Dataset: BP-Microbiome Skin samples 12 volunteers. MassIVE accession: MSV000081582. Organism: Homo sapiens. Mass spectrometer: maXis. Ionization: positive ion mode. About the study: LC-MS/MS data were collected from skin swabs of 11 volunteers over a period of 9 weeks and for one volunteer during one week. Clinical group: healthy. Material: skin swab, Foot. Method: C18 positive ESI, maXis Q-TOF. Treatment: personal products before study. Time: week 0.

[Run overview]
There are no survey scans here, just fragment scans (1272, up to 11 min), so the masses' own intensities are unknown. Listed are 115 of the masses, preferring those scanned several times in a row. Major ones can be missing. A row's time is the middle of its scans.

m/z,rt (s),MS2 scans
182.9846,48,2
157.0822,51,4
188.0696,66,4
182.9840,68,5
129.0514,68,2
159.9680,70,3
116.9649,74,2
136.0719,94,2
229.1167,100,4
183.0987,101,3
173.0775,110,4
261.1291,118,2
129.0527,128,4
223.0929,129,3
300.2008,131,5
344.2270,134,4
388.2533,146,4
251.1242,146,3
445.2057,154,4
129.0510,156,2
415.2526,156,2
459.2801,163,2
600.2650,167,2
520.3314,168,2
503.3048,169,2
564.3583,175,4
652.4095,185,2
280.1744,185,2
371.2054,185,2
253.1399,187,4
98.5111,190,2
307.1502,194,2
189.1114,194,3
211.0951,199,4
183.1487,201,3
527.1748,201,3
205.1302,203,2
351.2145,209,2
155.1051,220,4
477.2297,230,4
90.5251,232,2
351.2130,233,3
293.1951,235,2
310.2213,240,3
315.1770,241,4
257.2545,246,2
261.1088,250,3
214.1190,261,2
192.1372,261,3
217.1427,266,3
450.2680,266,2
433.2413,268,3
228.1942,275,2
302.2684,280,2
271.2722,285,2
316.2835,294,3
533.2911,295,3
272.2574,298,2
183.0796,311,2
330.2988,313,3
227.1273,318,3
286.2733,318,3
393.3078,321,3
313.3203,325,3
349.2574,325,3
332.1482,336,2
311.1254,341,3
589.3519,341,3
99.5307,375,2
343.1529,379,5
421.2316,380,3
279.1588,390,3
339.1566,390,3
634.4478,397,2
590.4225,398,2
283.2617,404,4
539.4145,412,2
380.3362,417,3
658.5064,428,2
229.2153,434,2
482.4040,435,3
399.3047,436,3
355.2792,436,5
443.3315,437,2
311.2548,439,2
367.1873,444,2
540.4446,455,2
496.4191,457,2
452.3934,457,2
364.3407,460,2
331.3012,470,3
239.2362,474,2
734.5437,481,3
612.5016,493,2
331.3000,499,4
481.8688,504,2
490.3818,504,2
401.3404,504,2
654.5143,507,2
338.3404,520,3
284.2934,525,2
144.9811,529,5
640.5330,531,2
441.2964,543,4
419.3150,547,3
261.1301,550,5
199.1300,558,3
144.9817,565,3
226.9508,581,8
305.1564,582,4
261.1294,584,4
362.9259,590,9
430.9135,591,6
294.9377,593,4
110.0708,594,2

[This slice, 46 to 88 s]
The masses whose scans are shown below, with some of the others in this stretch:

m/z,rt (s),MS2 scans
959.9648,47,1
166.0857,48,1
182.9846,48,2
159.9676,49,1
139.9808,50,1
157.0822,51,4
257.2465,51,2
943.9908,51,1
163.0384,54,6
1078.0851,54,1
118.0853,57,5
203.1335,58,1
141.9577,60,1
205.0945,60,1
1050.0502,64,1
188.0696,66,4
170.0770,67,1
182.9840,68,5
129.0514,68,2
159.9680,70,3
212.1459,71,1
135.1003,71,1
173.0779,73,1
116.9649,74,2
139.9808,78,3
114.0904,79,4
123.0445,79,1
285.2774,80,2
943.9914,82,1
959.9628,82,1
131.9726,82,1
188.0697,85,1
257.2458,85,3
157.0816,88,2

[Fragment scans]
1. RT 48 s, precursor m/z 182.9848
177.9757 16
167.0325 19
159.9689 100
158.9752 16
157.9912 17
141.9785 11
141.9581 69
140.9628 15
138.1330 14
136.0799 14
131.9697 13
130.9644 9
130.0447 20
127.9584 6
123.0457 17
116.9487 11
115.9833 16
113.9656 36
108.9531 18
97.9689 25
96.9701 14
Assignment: Likely inorganic or metal-containing ion.

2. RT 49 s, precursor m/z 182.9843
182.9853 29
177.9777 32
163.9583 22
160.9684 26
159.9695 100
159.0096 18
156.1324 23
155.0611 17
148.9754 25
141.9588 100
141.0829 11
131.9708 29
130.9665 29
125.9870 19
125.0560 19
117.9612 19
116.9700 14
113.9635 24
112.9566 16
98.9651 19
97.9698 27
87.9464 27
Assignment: Likely inorganic or metal-containing ion. A better scan would help confirm this.

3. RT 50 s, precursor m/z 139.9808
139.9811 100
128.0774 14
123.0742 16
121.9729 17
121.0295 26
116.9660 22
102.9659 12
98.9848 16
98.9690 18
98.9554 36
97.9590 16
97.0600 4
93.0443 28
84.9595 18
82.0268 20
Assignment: Likely inorganic or metal-containing ion. A better scan would help confirm this.

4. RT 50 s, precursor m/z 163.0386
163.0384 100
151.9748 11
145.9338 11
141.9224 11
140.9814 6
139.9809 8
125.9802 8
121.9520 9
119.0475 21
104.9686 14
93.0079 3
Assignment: Ion formula probably C9H7O3+.

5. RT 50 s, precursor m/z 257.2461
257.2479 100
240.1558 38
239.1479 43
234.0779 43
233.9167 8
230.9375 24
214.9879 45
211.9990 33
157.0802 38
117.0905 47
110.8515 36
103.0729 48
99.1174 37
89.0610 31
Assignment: Ion formula probably C16H33O2+. A better scan would help confirm this. Much of the strong signal is not assigned to this ion.

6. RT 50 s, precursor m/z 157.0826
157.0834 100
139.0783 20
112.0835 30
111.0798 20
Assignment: Ion formula probably C6H14NaO3+. Another ion of the same compound would help confirm this.

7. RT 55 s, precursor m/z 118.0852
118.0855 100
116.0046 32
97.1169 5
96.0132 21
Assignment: Ion formula probably C5H12NO2+. A better scan would help confirm this.

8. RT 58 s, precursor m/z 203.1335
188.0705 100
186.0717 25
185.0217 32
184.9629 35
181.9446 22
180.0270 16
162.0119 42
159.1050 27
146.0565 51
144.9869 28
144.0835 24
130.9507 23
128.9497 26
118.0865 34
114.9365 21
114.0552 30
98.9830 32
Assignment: No annotation.

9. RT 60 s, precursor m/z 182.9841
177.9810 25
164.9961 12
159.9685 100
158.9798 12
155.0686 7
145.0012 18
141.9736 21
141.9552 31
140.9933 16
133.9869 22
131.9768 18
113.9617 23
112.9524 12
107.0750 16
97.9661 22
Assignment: Likely inorganic or metal-containing ion.

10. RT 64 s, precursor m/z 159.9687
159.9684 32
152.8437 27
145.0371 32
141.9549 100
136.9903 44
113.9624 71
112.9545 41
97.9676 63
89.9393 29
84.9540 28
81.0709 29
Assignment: Ion formula probably C4H2NO4S+. A better scan would help confirm this.

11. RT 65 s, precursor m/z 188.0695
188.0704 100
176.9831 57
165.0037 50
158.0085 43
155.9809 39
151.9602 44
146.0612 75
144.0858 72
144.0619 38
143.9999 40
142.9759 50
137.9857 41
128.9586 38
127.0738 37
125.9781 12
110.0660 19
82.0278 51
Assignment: Composition C11H10NO2+; not identified further. A better scan would help confirm this. Much of the strong signal is not assigned to this ion.

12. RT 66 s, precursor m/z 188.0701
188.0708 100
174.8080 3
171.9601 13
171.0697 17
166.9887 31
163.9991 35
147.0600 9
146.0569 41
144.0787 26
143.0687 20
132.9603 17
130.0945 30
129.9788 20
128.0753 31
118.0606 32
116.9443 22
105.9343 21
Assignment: Ion formula probably C11H10NO2+. Much of the strong signal is not assigned to this ion.

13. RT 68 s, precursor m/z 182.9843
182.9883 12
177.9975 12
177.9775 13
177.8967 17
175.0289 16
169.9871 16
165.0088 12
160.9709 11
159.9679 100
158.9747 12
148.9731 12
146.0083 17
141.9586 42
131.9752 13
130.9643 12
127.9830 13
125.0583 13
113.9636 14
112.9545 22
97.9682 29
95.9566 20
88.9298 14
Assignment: Likely inorganic or metal-containing ion. A better scan would help confirm this.

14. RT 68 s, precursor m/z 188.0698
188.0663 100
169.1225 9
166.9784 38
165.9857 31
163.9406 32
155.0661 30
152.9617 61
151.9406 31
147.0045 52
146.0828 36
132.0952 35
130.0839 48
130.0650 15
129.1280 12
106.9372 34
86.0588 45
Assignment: Low-mass fragments fit 130.0650 C9H8N+. Commonly read as 130.0650 (indole methylene), though other structures fit.

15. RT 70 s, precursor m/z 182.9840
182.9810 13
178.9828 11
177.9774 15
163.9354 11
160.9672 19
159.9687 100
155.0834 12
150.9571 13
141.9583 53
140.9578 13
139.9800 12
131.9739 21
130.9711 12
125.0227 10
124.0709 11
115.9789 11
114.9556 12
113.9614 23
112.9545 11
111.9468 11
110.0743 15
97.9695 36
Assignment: Likely inorganic or metal-containing ion.

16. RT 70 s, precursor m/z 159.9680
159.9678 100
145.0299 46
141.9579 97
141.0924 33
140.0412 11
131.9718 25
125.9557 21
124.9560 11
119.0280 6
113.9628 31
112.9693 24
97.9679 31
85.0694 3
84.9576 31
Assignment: Likely inorganic or metal-containing ion. A better scan would help confirm this.

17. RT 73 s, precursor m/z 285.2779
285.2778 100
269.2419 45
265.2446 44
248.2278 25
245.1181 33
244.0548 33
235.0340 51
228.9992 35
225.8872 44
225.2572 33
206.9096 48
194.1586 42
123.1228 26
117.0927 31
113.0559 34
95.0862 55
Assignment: Ion formula probably C18H37O2+. A better scan would help confirm this. Much of the strong signal is not assigned to this ion.

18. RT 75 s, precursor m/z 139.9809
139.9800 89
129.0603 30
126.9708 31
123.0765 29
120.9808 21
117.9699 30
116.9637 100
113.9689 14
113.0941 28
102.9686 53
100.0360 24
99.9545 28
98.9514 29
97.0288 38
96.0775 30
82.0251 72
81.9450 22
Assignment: Likely inorganic or metal-containing ion. A better scan would help confirm this.

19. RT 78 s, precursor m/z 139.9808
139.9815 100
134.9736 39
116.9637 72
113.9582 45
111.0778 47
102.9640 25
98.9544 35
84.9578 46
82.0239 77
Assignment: Likely inorganic or metal-containing ion. A better scan would help confirm this.

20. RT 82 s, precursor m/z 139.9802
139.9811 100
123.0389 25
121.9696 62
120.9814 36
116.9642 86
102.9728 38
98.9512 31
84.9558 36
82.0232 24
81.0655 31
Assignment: Likely inorganic or metal-containing ion. A better scan would help confirm this.

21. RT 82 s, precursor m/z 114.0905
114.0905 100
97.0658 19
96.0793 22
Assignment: Ion C6H12NO+, likely [M+H]+ of C6H11NO; structure open. A better scan would help confirm this.

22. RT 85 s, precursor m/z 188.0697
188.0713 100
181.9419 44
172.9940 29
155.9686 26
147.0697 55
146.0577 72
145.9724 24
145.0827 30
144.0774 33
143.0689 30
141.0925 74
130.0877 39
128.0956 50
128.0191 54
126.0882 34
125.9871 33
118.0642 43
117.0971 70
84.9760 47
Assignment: Composition C11H10NO2+; not identified further. A better scan would help confirm this. Much of the strong signal is not assigned to this ion.

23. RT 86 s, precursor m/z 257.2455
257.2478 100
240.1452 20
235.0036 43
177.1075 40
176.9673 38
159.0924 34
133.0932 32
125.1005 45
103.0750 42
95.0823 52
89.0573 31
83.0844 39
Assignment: Ion formula probably C16H33O2+. A better scan would help confirm this. Much of the strong signal is not assigned to this ion.

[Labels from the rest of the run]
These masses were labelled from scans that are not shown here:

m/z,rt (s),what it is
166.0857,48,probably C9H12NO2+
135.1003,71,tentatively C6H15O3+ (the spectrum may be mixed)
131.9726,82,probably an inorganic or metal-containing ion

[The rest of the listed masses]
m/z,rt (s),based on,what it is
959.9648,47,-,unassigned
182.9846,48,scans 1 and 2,probably an inorganic or metal-containing ion
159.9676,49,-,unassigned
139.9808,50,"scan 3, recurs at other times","probably an inorganic or metal-containing ion (perhaps background, or a peak's tail)"
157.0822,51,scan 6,tentatively C6H14NaO3+
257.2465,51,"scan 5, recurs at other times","tentatively C16H33O2+ (the spectrum may be mixed) (perhaps background, or a peak's tail)"
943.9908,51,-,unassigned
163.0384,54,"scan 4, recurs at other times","tentatively C9H7O3+ (perhaps background, or a peak's tail)"
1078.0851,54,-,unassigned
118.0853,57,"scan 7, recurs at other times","tentatively C5H12NO2+ (perhaps background, or a peak's tail)"
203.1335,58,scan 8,unassigned
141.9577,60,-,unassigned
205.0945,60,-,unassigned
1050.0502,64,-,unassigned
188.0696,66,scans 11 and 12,probably C11H10NO2+ (the spectrum may be mixed)
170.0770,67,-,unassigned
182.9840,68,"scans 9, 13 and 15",probably an inorganic or metal-containing ion
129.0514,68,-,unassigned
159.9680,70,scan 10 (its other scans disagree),tentatively C4H2NO4S+
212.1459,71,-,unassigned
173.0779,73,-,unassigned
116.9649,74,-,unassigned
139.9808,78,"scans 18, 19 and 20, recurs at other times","probably an inorganic or metal-containing ion (perhaps background, or a peak's tail)"
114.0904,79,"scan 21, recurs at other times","probably C6H11NO [M+H]+ (perhaps background, or a peak's tail)"
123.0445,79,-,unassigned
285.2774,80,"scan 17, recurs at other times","tentatively C18H37O2+ (the spectrum may be mixed) (perhaps background, or a peak's tail)"
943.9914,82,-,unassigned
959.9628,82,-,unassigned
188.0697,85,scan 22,probably C11H10NO2+ (the spectrum may be mixed)
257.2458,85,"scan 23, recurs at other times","tentatively C16H33O2+ (the spectrum may be mixed) (perhaps background, or a peak's tail)"
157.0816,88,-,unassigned